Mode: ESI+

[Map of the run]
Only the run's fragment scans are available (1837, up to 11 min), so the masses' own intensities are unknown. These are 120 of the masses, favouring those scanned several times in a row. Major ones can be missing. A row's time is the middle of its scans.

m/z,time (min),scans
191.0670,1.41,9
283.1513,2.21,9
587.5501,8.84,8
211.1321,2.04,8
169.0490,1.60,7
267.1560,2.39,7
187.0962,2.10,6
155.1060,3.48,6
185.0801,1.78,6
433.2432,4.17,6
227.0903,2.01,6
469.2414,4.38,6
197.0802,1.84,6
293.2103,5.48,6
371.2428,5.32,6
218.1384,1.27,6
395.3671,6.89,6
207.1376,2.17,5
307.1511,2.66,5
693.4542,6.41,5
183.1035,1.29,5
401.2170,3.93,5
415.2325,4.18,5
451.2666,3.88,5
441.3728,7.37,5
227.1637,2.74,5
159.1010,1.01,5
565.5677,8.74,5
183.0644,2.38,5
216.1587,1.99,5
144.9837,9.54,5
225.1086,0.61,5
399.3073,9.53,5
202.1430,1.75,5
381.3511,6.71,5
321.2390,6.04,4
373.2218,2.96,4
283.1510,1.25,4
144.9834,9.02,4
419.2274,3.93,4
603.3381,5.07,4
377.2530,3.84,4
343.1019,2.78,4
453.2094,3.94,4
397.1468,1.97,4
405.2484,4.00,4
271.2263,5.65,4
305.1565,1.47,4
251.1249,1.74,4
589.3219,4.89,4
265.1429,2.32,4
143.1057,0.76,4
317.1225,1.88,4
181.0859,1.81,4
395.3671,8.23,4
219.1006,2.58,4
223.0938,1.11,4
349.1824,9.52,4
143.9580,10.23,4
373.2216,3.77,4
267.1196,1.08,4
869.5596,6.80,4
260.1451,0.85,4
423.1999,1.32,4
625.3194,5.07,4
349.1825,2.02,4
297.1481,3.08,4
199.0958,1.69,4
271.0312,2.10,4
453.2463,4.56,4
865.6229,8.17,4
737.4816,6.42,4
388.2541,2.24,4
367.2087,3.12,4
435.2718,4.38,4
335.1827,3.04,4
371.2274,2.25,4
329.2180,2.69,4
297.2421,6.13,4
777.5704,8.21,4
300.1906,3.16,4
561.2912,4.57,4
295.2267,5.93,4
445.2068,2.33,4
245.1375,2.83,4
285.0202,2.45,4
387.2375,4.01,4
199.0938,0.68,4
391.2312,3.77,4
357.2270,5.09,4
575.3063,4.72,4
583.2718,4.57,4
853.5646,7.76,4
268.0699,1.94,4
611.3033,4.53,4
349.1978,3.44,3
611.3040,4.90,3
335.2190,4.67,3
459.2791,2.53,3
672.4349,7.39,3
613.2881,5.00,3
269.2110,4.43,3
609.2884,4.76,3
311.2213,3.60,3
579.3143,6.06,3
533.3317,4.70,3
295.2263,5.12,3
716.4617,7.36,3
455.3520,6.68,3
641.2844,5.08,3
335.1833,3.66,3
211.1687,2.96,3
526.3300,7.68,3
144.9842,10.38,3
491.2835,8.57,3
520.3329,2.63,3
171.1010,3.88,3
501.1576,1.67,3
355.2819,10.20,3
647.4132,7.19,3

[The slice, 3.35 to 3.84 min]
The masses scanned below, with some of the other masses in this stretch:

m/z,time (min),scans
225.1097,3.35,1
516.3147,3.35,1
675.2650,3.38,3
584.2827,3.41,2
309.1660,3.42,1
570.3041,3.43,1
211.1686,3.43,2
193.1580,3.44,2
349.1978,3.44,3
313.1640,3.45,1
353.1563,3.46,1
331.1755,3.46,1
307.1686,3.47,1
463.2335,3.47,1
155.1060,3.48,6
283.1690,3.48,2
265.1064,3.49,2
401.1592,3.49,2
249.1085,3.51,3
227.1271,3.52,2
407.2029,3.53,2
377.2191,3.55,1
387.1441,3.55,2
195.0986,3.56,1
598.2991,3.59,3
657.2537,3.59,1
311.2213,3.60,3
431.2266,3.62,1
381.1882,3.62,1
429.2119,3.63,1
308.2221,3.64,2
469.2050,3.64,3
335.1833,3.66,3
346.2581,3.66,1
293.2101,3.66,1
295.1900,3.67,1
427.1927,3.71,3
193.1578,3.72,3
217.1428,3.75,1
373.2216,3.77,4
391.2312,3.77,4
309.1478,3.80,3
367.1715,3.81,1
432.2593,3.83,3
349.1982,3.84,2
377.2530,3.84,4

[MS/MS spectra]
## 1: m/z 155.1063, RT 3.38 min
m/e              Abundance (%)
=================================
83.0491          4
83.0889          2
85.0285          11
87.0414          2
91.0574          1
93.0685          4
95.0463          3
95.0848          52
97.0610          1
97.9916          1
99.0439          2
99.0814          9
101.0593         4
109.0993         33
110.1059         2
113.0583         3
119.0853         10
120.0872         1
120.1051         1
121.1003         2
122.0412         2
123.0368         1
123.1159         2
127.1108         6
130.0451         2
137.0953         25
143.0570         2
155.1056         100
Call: Ion C9H15O2+, likely [M+H]+ of C9H14O2; structure open. Estimated probability 0.89.
Assigned peaks:
  155.1056 = C9H15O2+ (precursor)
  137.0953 = C9H13O+
  127.1108 = C8H15O+
  119.0853 = C9H11+
  101.0593 = C5H9O2+
  95.0848 = C7H11+
  85.0285 = C4H5O2+
  83.0491 = C5H7O+
Possible structures for C9H14O2 [M+H]+ (probability):
  0.07 5-pent-1-enyloxolan-2-one, CCCC=CC1CCC(=O)O1
  0.04 5-(3-methylbut-1-enyl)oxolan-2-one, CC(C)C=CC1CCC(=O)O1
  0.89 something else

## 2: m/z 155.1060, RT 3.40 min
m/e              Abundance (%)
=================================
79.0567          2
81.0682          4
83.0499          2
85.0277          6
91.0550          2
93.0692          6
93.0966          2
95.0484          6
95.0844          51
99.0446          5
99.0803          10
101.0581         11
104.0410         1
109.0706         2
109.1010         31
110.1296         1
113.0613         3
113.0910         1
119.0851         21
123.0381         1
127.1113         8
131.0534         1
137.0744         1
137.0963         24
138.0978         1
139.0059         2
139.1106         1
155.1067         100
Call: Ion C9H15O2+, likely [M+H]+ of C9H14O2; structure open. Estimated probability 0.90.
Assigned peaks:
  155.1067 = C9H15O2+ (precursor)
  137.0963 = C9H13O+
  127.1113 = C8H15O+
  119.0851 = C9H11+
  109.1010 = C8H13+
  99.0803 = C6H11O+
  99.0446 = C5H7O2+
  95.0844 = C7H11+
  95.0484 = C6H7O+
  93.0692 = C7H9+
  91.0550 = C7H7+
  85.0277 = C4H5O2+
  83.0499 = C5H7O+
Possible structures for C9H14O2 [M+H]+ (probability):
  0.14 5-pent-1-enyloxolan-2-one, CCCC=CC1CCC(=O)O1
  0.04 5-(3-methylbut-1-enyl)oxolan-2-one, CC(C)C=CC1CCC(=O)O1
  0.82 something else

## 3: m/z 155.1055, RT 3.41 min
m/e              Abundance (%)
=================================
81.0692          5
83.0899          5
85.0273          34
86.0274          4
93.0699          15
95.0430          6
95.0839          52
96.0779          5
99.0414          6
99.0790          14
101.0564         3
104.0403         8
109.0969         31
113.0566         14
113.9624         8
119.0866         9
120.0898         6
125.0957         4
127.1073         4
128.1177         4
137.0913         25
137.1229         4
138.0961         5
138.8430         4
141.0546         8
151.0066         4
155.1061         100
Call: Precursor loses C2H4O2 to 95.0839. By mass alone: 125.0957 C8H13O+, 93.0699 C7H9+, 81.0692 C6H9+. No confident formula. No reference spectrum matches.

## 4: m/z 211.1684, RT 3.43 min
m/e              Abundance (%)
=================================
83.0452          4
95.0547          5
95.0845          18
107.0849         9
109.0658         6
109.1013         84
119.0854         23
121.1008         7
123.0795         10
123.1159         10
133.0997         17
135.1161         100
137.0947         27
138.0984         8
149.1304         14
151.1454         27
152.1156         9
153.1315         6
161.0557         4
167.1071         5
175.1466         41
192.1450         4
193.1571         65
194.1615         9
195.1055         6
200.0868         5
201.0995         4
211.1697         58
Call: Ion C13H23O2+, likely [M+H]+ of C13H22O2; structure open. This scan alone may not settle the call. Estimated probability 0.87.
Assigned peaks:
  211.1697 = C13H23O2+ (precursor)
  167.1071 = C10H15O2+
  135.1161 = C10H15+
  123.1159 = C9H15+
  123.0795 = C8H11O+
  121.1008 = C9H13+
  109.1013 = C8H13+
  107.0849 = C8H11+
  95.0845 = C7H11+

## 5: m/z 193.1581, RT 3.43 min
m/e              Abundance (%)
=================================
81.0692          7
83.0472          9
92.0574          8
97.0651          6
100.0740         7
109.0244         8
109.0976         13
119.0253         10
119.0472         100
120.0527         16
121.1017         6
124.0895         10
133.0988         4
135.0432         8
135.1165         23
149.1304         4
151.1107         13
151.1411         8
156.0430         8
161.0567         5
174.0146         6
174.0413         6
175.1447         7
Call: Best ion formula, uncertain: C13H21O+.

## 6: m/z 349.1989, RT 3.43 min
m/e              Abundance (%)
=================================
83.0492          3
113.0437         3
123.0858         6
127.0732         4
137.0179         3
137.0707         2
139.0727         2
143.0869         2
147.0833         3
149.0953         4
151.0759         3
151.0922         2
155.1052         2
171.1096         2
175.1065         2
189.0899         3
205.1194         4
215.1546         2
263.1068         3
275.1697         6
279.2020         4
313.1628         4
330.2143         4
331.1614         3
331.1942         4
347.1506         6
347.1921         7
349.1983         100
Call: Best ion formula, uncertain: C20H29O5+. This scan alone may not settle the call.

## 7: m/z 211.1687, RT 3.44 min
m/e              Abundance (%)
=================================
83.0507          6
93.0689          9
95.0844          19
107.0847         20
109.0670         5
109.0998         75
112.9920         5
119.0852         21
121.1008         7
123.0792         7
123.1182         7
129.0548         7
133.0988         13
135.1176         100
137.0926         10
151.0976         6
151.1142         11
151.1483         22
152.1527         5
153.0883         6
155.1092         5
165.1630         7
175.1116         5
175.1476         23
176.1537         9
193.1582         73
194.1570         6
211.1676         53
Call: Ion C13H23O2+, likely [M+H]+ of C13H22O2; structure open. This scan alone may not settle the call. Estimated probability 0.87.
Assigned peaks:
  211.1676 = C13H23O2+ (precursor)
  193.1582 = C13H21O+
  175.1476 = C13H19+
  165.1630 = C12H21+
  151.1483 = C11H19+
  135.1176 = C10H15+
  121.1008 = C9H13+
  107.0847 = C8H11+
  95.0844 = C7H11+
  93.0689 = C7H9+

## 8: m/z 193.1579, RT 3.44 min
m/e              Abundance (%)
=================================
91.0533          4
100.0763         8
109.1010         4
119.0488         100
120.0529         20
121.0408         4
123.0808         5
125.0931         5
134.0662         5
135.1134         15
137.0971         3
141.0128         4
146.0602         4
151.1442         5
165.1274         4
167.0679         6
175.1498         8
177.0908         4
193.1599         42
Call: Composition C13H21O+; not identified further. This scan alone may not settle the call.

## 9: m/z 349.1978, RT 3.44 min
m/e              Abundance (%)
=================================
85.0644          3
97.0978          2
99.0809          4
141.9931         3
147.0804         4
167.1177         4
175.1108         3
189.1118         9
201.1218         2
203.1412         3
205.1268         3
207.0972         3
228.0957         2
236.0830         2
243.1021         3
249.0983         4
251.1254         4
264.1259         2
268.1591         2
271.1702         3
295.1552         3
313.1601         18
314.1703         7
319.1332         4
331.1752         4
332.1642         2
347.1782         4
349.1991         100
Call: By mass alone: 167.1177 C9H15N2O+, 99.0809 C6H11O+. No confident formula. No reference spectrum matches.

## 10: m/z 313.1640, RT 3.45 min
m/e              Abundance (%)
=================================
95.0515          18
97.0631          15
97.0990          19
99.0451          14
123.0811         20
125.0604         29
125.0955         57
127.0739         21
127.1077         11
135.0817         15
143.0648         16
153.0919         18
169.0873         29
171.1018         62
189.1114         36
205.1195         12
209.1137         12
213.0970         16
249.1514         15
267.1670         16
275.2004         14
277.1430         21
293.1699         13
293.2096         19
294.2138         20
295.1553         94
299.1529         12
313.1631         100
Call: Best ion formula, uncertain: C16H25O6+.

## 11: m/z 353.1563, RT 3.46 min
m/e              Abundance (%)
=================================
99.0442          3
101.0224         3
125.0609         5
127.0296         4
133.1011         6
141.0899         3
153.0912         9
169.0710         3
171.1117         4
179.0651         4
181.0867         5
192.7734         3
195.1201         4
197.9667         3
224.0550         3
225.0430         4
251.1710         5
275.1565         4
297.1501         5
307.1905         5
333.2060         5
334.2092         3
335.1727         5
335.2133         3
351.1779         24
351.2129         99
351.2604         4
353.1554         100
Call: By mass alone: 153.0912 C9H13O2+, 133.1011 C10H13+. No confident formula. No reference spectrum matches.

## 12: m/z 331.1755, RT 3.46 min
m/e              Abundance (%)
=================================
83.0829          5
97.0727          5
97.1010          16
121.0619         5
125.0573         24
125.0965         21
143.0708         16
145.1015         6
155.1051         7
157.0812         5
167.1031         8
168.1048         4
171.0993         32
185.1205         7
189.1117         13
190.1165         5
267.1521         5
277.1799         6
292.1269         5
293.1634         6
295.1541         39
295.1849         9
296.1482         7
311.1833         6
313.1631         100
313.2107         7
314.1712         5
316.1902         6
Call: Best ion formula, uncertain: C16H27O7+. Another ion of the same compound would help confirm this. Estimated probability 0.65.
Assigned peaks:
  313.1631 = C16H25O6+
  295.1541 = C16H23O5+
  189.1117 = C9H17O4+
  145.1015 = C11H13+
  143.0708 = C7H11O3+
  125.0965 = C8H13O+
  97.1010 = C7H13+

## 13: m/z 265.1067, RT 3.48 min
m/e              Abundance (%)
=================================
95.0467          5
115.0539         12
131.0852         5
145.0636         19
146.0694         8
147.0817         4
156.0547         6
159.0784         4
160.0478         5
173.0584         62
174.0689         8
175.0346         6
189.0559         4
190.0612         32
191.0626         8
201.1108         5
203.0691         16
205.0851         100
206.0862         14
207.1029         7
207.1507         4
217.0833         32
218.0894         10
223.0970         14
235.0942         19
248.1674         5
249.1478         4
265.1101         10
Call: Composition C14H17O5+; not identified further. This scan alone may not settle the call. Estimated probability 0.98.
Assigned peaks:
  223.0970 = C12H15O4+
  205.0851 = C12H13O3+
  203.0691 = C12H11O3+
  190.0612 = C11H10O3+•
  145.0636 = C10H9O+
  131.0852 = C10H11+
  115.0539 = C9H7+

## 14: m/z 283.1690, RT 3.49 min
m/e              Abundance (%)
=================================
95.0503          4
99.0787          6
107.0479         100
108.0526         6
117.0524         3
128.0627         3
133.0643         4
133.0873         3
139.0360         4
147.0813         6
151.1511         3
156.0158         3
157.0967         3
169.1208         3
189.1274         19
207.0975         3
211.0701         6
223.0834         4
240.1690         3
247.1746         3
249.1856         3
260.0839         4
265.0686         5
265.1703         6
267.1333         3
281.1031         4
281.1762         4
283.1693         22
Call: Ion C19H23O2+, likely [M+H]+ of C19H22O2; structure open.

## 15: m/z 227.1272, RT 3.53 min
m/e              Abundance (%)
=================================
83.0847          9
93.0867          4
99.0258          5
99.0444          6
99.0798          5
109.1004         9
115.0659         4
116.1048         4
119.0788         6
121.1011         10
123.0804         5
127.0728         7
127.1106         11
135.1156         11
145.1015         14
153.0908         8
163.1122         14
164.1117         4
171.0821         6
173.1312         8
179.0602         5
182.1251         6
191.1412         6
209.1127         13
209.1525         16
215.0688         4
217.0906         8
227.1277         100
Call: Best ion formula, uncertain: C12H19O4+.

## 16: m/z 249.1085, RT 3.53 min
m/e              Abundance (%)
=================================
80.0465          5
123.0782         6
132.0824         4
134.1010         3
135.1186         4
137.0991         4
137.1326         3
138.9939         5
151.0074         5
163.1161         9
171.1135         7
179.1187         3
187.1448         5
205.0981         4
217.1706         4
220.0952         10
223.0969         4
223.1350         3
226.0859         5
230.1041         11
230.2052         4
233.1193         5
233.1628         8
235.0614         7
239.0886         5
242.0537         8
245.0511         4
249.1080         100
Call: Best ion formula, uncertain: C12H18NaO4+. This scan alone may not settle the call.

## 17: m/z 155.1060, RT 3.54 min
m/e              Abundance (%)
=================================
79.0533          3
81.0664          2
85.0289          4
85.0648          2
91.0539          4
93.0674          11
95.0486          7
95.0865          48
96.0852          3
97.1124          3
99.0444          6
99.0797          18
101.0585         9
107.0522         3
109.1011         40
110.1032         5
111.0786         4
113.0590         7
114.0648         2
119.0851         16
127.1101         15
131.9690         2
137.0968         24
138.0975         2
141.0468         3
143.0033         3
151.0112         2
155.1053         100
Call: Ion C9H15O2+, likely [M+H]+ of C9H14O2; structure open. This scan alone may not settle the call. Estimated probability 0.88.
Assigned peaks:
  155.1053 = C9H15O2+ (precursor)
  137.0968 = C9H13O+
  119.0851 = C9H11+
  113.0590 = C6H9O2+
  109.1011 = C8H13+
  99.0797 = C6H11O+
  99.0444 = C5H7O2+
  95.0486 = C6H7O+
  91.0539 = C7H7+
  85.0289 = C4H5O2+
  79.0533 = C6H7+
Possible structures for C9H14O2 [M+H]+ (probability):
  0.14 5-pent-1-enyloxolan-2-one, CCCC=CC1CCC(=O)O1
  0.03 5-(3-methylbut-1-enyl)oxolan-2-one, CC(C)C=CC1CCC(=O)O1
  0.83 something else

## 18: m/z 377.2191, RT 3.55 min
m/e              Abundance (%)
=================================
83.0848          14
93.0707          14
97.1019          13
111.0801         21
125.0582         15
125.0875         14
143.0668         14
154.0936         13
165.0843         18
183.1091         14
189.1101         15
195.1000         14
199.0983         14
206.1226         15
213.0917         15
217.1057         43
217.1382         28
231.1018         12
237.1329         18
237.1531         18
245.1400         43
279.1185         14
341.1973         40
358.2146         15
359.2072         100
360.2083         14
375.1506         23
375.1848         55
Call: Precursor loses H2O to 359.2072, 2 H2O to 341.1973. By mass alone: 111.0801 C7H11O+, 83.0848 C6H11+. No confident formula. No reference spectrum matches.

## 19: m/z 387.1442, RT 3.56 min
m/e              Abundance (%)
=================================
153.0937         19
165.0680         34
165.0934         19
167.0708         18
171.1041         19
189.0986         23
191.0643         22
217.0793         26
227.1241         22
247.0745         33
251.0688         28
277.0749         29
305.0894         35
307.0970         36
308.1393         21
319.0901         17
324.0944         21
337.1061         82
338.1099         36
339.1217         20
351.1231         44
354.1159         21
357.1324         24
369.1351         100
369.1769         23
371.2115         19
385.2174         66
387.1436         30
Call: Best ion formula, uncertain: C21H23O7+. Much of the strong signal is not assigned to this ion.

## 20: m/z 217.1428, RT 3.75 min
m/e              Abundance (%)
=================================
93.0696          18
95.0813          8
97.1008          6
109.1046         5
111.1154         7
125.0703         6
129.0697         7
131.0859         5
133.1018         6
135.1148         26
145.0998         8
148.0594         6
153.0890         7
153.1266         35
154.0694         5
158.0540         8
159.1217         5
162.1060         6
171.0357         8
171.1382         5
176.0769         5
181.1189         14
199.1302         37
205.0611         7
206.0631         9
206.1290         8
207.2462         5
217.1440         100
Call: Ion C11H21O4+, likely [M+H]+ of C11H20O4; structure open.

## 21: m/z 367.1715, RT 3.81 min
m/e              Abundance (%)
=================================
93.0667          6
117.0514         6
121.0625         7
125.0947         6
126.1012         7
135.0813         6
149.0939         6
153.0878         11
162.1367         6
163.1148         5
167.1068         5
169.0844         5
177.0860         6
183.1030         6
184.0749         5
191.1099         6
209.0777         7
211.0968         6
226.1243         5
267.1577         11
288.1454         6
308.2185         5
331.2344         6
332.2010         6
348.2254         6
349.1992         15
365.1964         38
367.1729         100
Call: By mass alone: 167.1068 C10H15O2+. No confident formula. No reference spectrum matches.

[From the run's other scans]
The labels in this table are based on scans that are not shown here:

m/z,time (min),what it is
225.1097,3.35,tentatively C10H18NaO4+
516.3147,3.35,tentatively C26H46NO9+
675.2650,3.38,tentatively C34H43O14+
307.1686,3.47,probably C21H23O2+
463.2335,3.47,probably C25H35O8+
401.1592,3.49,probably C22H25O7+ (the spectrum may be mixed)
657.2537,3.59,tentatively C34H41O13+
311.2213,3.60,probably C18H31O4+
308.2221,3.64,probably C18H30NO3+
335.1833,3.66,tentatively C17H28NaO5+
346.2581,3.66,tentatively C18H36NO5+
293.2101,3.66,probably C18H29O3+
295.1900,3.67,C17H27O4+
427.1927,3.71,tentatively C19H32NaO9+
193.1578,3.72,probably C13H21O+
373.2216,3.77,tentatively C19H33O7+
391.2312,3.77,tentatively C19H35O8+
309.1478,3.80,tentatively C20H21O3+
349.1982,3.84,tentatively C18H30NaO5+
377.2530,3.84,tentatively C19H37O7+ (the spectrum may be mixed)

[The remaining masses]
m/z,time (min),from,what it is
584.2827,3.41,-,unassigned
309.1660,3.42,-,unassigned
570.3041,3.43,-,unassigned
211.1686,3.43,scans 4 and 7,probably C13H22O2 [M+H]+
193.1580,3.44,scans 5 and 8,tentatively C13H21O+
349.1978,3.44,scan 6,tentatively C20H29O5+
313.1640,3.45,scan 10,tentatively C16H25O6+
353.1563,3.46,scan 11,unassigned
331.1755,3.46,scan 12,tentatively C16H27O7+
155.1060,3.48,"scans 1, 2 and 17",probably C9H14O2 [M+H]+
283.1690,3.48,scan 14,probably C19H22O2 [M+H]+
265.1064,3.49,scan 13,probably C14H17O5+
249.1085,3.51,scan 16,tentatively C12H18NaO4+
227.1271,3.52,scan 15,tentatively C12H19O4+
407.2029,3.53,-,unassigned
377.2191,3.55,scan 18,unassigned
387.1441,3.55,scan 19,tentatively C21H23O7+ (the spectrum may be mixed)
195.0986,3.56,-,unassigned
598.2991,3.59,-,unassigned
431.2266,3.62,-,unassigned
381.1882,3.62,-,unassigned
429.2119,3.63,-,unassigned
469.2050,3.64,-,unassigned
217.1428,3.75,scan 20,probably C11H20O4 [M+H]+
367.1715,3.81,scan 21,unassigned
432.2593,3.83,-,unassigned